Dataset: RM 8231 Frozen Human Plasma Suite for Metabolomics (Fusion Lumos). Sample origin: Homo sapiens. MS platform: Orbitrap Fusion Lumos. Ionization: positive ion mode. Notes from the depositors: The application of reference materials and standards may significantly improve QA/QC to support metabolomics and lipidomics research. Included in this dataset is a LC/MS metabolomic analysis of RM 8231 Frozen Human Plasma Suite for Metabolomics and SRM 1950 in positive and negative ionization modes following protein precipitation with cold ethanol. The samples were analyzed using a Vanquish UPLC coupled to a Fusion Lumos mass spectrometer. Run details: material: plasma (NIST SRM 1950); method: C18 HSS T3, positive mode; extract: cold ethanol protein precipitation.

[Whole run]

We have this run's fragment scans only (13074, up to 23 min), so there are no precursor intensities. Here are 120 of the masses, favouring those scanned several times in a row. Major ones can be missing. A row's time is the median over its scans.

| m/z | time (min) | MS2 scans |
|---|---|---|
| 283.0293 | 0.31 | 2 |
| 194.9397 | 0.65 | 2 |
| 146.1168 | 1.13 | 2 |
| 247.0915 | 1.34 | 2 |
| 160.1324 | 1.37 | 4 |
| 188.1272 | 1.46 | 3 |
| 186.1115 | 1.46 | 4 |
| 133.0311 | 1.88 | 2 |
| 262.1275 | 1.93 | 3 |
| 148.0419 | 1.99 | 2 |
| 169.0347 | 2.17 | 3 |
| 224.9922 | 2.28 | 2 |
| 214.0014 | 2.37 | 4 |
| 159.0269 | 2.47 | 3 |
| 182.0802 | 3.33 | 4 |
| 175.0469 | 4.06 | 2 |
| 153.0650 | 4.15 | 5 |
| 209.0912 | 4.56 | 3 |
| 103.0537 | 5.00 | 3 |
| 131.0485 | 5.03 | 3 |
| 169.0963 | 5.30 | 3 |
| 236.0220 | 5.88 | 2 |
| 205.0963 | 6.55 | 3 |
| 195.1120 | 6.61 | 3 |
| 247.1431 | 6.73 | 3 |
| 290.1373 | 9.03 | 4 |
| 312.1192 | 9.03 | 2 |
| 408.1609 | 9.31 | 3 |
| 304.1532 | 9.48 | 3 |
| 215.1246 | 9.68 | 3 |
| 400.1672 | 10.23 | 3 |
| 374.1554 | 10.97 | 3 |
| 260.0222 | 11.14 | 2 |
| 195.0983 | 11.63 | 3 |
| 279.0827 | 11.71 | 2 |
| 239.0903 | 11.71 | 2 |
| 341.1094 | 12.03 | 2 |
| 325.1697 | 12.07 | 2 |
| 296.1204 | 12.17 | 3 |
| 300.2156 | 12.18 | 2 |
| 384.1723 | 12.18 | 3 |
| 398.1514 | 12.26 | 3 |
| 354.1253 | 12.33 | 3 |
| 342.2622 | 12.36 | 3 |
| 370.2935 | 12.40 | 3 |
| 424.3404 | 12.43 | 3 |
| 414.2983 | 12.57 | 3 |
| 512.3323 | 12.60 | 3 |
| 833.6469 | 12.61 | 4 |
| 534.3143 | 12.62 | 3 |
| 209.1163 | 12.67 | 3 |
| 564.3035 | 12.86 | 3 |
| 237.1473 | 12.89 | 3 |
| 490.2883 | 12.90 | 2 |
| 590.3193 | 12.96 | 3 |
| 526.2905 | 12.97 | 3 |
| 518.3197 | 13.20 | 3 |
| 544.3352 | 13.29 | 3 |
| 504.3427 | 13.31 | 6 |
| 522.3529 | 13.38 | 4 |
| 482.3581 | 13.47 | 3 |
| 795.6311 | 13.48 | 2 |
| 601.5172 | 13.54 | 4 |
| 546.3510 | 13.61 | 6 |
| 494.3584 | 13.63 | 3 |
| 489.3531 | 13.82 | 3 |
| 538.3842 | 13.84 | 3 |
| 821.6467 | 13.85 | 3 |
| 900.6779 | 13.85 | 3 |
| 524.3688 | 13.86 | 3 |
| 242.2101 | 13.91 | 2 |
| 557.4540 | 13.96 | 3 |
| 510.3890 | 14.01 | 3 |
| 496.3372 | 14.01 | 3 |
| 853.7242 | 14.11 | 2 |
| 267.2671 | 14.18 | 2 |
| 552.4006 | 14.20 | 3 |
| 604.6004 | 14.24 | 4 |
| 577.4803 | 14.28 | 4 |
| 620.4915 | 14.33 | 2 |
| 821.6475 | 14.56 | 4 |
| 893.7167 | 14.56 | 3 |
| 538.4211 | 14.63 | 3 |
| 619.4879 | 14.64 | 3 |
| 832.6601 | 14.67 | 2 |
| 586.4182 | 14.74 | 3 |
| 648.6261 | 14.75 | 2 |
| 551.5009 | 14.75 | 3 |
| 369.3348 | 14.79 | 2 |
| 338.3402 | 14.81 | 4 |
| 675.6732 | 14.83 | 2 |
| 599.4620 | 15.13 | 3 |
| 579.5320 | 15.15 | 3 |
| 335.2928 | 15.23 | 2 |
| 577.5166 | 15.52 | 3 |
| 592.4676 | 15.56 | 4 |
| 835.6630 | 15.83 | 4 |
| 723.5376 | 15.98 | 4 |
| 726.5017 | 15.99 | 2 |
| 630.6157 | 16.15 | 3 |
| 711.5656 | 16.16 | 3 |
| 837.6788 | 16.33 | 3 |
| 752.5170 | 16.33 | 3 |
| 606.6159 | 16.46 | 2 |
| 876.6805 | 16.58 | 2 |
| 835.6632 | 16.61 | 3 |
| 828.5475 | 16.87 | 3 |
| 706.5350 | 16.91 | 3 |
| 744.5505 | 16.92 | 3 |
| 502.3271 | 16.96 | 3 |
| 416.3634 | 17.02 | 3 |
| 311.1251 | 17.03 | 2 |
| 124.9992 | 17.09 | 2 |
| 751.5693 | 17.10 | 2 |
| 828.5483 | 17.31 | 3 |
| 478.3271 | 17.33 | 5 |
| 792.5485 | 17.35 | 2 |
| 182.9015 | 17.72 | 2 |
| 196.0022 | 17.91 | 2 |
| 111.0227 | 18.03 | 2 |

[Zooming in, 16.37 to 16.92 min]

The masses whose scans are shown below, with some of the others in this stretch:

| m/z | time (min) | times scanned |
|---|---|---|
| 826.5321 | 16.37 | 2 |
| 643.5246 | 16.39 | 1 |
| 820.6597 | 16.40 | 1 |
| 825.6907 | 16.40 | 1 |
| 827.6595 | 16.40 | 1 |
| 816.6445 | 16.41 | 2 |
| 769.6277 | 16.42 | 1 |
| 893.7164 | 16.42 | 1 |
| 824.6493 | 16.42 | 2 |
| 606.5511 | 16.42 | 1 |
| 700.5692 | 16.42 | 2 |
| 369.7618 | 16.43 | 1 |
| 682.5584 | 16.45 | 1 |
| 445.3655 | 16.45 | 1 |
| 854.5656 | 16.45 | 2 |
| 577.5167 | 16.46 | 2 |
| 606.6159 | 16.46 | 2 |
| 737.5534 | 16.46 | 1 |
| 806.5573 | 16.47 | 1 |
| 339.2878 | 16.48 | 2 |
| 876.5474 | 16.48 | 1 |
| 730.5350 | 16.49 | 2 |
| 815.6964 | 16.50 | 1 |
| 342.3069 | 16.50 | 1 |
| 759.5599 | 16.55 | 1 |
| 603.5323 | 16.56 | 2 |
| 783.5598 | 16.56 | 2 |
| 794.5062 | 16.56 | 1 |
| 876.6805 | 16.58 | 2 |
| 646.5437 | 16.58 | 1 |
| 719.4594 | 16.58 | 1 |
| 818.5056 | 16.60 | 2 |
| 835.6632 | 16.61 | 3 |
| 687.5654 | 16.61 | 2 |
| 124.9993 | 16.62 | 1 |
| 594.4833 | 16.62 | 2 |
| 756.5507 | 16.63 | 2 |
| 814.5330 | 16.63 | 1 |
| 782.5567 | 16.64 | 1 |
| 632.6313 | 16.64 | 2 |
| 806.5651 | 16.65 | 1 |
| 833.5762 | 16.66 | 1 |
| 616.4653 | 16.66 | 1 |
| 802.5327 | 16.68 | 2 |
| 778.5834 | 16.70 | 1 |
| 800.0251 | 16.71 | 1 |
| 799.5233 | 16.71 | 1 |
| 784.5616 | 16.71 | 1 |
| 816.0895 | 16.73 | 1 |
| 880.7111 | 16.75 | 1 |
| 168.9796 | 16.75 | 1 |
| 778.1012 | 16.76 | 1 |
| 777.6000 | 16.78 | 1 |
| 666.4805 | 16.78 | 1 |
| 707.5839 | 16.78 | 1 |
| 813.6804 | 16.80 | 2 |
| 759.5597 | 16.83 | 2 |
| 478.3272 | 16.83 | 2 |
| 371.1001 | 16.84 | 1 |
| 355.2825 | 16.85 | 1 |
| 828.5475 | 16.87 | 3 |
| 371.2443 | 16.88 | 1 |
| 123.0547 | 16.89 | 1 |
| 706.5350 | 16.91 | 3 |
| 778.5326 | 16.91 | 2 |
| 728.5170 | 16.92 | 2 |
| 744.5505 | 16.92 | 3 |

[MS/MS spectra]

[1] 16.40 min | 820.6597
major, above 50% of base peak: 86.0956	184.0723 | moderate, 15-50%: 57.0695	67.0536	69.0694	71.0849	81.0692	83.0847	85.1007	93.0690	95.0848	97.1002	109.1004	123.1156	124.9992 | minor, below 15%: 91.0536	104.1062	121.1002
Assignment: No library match. No confident formula. Fragments with one fitting formula: 123.1156 C9H15+, 121.1002 C9H13+, 109.1004 C8H13+, 104.1062 C5H14NO+, 97.1002 C7H13+, 95.0848 C7H11+, 93.0690 C7H9+, 91.0536 C7H7+, 86.0956 C5H12N+, 85.1007 C6H13+, 83.0847 C6H11+, 81.0692 C6H9+, 71.0849 C5H11+, 69.0694 C5H9+, 67.0536 C5H7+, 57.0695 C4H9+.

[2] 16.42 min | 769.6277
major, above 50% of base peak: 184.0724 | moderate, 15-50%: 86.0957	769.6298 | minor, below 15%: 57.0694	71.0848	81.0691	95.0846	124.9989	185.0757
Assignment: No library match. No confident formula. Fragments with one fitting formula: 95.0846 C7H11+, 86.0957 C5H12N+, 81.0691 C6H9+.

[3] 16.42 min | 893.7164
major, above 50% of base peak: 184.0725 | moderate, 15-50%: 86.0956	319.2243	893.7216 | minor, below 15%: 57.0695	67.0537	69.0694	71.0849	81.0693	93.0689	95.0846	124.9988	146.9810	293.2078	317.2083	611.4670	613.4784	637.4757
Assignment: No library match. No confident formula. Fragments with one fitting formula: 95.0846 C7H11+, 86.0956 C5H12N+, 81.0693 C6H9+, 69.0694 C5H9+, 67.0537 C5H7+, 57.0695 C4H9+.

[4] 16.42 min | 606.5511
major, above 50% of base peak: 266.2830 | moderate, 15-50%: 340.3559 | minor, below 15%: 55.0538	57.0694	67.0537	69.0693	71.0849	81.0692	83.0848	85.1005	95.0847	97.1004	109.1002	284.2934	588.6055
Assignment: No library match. No confident formula. Fragments with one fitting formula: 109.1002 C8H13+, 97.1004 C7H13+, 95.0847 C7H11+, 83.0848 C6H11+, 81.0692 C6H9+, 71.0849 C5H11+, 69.0693 C5H9+, 67.0537 C5H7+, 57.0694 C4H9+, 55.0538 C4H7+.

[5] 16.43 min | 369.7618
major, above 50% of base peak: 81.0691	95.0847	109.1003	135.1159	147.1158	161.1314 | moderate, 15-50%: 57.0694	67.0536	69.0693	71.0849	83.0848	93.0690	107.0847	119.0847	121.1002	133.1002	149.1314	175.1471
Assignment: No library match. No confident formula. Fragments with one fitting formula: 161.1314 C12H17+, 149.1314 C11H17+, 147.1158 C11H15+, 135.1159 C10H15+, 133.1002 C10H13+, 121.1002 C9H13+, 119.0847 C9H11+, 109.1003 C8H13+, 107.0847 C8H11+, 95.0847 C7H11+, 93.0690 C7H9+, 83.0848 C6H11+, 81.0691 C6H9+, 71.0849 C5H11+, 69.0693 C5H9+, 67.0536 C5H7+, 57.0694 C4H9+.

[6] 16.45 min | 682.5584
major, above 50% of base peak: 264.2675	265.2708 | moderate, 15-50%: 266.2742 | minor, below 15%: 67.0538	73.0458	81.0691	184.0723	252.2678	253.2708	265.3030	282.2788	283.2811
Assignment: Tentative composition C40H76NO7+. Much of the strong signal is not assigned to this ion.

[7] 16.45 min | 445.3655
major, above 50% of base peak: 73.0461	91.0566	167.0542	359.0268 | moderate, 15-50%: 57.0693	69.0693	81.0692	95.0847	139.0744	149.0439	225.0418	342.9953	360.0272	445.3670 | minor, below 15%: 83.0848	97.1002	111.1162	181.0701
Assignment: Tentative composition C29H49O3+. This spectrum alone may not be enough to confirm it. Much of the strong signal is not assigned to this ion.

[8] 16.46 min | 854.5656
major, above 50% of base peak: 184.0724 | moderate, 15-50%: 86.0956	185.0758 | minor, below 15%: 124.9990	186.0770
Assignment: PC 42:10, C50H80NO8P, [M+H]+; phosphatidylcholine by its class-specific fragments.
Fragment ions:
  m/z 86.0956 C5H12N+
  m/z 124.9990 C2H6O4P+
  m/z 184.0724 C5H15NO4P+

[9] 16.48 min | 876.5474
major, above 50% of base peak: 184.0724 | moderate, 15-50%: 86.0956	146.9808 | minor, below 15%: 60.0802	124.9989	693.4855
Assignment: Appears at about the same time as scan 8, and the two masses fit one molecule, C50H80NO8P, as [M+H]+ there and [M+Na]+ here. That would make the ion C50H80NNaO8P+.
Fragment ions:
  m/z 60.0802 C3H10N+
  m/z 86.0956 C5H12N+
  m/z 146.9808 C2H5NaO4P+

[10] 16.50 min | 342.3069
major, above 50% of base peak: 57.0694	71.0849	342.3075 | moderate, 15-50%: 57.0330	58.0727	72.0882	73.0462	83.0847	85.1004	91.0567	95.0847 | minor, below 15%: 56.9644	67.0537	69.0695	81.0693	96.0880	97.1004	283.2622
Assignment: Probably MG 18:0, C21H42O4, as [M+H-H2O]+. The selected precursor is its M+1 isotope peak.

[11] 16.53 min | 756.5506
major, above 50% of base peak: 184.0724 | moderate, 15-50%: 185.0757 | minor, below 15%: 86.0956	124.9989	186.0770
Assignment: Fragments are those of a phosphatidylcholine. Mass fits PC 34:3, C42H78NO8P, as [M+H]+.
Fragment ions:
  m/z 86.0956 C5H12N+
  m/z 124.9989 C2H6O4P+
  m/z 184.0724 C5H15NO4P+

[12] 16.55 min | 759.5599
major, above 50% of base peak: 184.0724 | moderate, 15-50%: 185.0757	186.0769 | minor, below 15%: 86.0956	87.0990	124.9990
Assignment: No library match. Formula candidates: C41H80N2O8P+, score 0.18. Fragments with one fitting formula: 86.0956 C5H12N+.

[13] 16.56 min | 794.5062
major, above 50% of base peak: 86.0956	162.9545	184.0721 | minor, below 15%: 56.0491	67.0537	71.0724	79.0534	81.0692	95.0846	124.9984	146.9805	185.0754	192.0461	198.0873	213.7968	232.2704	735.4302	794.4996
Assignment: Elutes with scan 11, and together they fit one molecule, C42H78NO8P, as [M+H]+ there and [M+K]+ here. Probably PC 34:3, C42H78NO8P, as [M+K]+. Another ion of the same compound would help confirm this.
Fragment ions:
  m/z 56.0491 C3H6N+
  m/z 67.0537 C5H7+
  m/z 79.0534 C6H7+
  m/z 81.0692 C6H9+
  m/z 86.0956 C5H12N+
  m/z 95.0846 C7H11+
  m/z 162.9545 C2H5KO4P+
  m/z 735.4302 C39H69KO8P+ (C3H9N lost)
  m/z 794.4996 C42H78KNO8P+ (precursor)

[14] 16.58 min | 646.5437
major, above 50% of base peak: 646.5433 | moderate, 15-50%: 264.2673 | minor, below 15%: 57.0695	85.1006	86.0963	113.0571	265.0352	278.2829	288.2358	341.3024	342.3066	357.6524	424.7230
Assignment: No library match. No confident formula. Fragments with one fitting formula: 86.0963 C5H12N+, 85.1006 C6H13+, 57.0695 C4H9+.

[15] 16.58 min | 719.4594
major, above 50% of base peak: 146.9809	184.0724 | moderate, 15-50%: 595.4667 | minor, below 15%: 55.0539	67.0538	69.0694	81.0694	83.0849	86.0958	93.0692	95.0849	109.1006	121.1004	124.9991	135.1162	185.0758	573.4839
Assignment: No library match. No confident formula. Fragments with one fitting formula: 95.0849 C7H11+, 86.0958 C5H12N+, 81.0694 C6H9+, 69.0694 C5H9+, 67.0538 C5H7+.

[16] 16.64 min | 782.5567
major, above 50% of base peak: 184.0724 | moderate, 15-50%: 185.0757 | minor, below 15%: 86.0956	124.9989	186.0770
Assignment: Probably PC 36:5, C44H78NO8P, as [M+H]+. The selected precursor is its M+2 isotope peak.

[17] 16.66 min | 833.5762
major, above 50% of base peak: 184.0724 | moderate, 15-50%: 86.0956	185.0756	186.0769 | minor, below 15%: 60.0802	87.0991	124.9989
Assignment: Tentative composition C47H82N2O8P+.
Fragment ions:
  m/z 60.0802 C3H10N+
  m/z 86.0956 C5H12N+
  m/z 124.9989 C2H6O4P+
  m/z 184.0724 C5H15NO4P+

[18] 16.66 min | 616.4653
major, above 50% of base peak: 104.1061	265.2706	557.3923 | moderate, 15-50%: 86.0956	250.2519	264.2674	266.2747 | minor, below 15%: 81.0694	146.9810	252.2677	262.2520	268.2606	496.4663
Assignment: A weak lead: LPC O-24:0, C32H68NO6P, [M+Na]+. This scan alone may not settle the call.
Fragment ions:
  m/z 81.0694 C6H9+
  m/z 86.0956 C5H12N+
  m/z 104.1061 C5H14NO+
  m/z 146.9810 C2H5NaO4P+
  m/z 250.2519 C17H32N+
  m/z 264.2674 C18H34N+
  m/z 268.2606 C17H34NO+

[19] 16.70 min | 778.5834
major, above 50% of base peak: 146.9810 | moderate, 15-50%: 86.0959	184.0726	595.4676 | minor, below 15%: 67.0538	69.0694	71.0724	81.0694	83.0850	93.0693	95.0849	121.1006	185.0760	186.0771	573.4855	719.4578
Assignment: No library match. No confident formula. Fragments with one fitting formula: 95.0849 C7H11+, 86.0959 C5H12N+, 81.0694 C6H9+, 67.0538 C5H7+.

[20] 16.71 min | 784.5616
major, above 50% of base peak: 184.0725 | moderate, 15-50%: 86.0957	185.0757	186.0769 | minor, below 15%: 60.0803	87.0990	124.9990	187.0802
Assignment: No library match. No confident formula. Fragments with one fitting formula: 86.0957 C5H12N+, 60.0803 C3H10N+.

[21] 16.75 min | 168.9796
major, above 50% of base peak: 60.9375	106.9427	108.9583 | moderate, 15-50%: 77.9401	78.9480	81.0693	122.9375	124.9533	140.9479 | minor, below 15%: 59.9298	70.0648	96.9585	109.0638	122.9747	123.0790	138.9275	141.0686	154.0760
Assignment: Reads as inorganic or metal-containing ion.

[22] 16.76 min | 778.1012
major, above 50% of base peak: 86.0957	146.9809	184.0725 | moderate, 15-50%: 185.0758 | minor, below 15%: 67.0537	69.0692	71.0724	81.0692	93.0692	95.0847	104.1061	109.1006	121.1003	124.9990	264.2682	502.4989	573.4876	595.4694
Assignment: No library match. No confident formula. Fragments with one fitting formula: 109.1006 C8H13+, 104.1061 C5H14NO+, 95.0847 C7H11+, 93.0692 C7H9+, 86.0957 C5H12N+, 81.0692 C6H9+, 69.0692 C5H9+, 67.0537 C5H7+.

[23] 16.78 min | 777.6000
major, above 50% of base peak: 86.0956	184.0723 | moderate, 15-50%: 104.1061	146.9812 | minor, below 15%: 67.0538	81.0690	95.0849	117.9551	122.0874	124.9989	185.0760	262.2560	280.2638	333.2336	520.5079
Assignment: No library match. No confident formula. Fragments with one fitting formula: 104.1061 C5H14NO+, 95.0849 C7H11+, 86.0956 C5H12N+, 81.0690 C6H9+, 67.0538 C5H7+.

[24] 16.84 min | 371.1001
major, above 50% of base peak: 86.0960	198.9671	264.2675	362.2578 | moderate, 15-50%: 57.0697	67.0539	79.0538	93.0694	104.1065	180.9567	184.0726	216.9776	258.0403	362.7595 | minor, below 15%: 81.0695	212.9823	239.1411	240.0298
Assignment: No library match. No confident formula. Fragments with one fitting formula: 104.1065 C5H14NO+, 93.0694 C7H9+, 86.0960 C5H12N+, 81.0695 C6H9+, 79.0538 C6H7+, 67.0539 C5H7+, 57.0697 C4H9+.

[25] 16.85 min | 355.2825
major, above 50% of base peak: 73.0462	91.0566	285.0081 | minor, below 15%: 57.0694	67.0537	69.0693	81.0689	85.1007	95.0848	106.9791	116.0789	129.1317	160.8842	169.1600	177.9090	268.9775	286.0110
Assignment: Reads as siloxane background ion.

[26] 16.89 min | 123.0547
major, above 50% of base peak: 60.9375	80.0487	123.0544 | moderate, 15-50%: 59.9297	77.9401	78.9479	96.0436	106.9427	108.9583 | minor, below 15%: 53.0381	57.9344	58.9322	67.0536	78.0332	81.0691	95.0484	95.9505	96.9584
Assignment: [M+H]+ of C6H6N2O: Nicotinamide, NC(=O)c1cccnc1.

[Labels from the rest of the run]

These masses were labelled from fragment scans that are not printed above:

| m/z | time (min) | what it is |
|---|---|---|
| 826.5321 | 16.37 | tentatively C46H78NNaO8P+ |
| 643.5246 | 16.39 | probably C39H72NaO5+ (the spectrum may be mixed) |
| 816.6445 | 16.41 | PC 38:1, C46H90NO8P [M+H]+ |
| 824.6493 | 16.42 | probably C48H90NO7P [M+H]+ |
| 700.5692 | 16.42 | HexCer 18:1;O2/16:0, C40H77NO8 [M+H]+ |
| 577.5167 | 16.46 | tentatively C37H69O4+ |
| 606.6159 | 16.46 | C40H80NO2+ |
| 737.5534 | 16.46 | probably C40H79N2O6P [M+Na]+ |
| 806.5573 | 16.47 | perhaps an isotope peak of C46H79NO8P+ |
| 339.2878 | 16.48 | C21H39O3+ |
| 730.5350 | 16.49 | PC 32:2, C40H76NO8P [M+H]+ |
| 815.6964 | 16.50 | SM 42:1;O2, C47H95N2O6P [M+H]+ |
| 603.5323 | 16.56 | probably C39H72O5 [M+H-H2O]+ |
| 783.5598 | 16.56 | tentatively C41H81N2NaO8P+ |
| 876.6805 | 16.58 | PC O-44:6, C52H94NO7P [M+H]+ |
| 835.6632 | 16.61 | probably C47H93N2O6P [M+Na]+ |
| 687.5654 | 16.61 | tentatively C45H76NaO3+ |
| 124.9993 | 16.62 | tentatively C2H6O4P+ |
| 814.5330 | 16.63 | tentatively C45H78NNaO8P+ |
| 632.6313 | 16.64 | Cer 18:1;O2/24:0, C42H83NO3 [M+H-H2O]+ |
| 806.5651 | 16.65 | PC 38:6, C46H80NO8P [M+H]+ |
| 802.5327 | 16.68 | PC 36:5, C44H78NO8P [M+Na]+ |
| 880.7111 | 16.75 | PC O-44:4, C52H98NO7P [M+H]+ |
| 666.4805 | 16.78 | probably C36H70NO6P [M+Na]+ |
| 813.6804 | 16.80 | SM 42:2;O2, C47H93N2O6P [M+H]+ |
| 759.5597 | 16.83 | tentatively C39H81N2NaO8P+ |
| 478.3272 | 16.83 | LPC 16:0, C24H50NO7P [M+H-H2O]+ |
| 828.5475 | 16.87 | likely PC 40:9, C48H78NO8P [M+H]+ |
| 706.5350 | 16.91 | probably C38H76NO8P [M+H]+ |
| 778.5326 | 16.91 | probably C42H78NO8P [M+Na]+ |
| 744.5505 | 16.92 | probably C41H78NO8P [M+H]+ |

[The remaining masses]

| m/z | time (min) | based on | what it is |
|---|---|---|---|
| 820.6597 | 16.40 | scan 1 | unknown |
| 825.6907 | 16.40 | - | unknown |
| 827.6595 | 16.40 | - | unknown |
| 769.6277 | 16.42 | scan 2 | unknown |
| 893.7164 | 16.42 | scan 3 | unknown |
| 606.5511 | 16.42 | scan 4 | unknown |
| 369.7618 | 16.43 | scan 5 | unknown |
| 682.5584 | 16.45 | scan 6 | tentatively C40H76NO7+ (the spectrum may be mixed) |
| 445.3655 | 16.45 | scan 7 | tentatively C29H49O3+ (the spectrum may be mixed) |
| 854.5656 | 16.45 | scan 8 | PC 42:10, C50H80NO8P [M+H]+ |
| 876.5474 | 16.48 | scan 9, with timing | probably [M+Na]+ of the molecule that gives 854.5656 (PC 42:10) |
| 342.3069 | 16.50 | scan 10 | perhaps an isotope peak of C21H41O3+ |
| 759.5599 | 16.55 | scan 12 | unknown |
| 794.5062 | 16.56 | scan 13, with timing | probably [M+K]+ of the molecule that gives 756.5507 (PC 34:3) |
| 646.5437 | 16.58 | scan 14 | unknown |
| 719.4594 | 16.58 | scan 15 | unknown |
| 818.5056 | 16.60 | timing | probably [M+K]+ of the molecule that gives 802.5327 (PC 36:5) |
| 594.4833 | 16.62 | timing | probably [M+H]+ of the molecule that gives 616.4653 (tentatively LPC O-24:0) |
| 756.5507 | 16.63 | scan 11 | PC 34:3, C42H78NO8P [M+H]+ |
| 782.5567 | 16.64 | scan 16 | perhaps an isotope peak of C44H79NO8P+ |
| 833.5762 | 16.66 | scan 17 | tentatively C47H82N2O8P+ |
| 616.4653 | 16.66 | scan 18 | tentatively LPC O-24:0, C32H68NO6P [M+Na]+ |
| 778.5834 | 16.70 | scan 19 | unknown |
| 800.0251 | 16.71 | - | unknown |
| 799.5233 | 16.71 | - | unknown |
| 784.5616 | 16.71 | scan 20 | unknown |
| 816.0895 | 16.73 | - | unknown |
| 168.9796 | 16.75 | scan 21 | probably an inorganic or metal-containing ion |
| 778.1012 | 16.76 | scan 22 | unknown |
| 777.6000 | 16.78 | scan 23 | unknown |
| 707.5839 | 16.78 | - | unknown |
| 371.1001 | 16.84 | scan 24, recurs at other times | unknown (perhaps background, or a peak's tail) |
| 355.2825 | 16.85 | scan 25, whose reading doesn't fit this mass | unknown |
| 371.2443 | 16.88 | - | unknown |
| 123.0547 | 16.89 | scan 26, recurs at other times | likely Nicotinamide, C6H6N2O [M+H]+ (perhaps background, or a peak's tail) |
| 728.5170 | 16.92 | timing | probably [M+Na]+ of the molecule that gives 706.5350 (C38H76NO8P) |

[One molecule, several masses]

- At 16.45 min, 2 masses probably come from one molecule, PC 42:10 (C50H80NO8P): 854.5656 [M+H]+ and 876.5474 [M+Na]+.
- At 16.63 min, 2 masses probably come from one molecule, PC 34:3 (C42H78NO8P): 756.5507 [M+H]+ and 794.5062 [M+K]+.
- At 16.66 min, 2 masses probably come from one molecule, tentatively LPC O-24:0 (C32H68NO6P): 616.4653 [M+Na]+ and 594.4833 [M+H]+.
- At 16.68 min, 2 masses probably come from one molecule, PC 36:5 (C44H78NO8P): 802.5327 [M+Na]+ and 818.5056 [M+K]+.
- At 16.91 min, 2 masses probably come from one molecule, C38H76NO8P: 706.5350 [M+H]+ and 728.5170 [M+Na]+.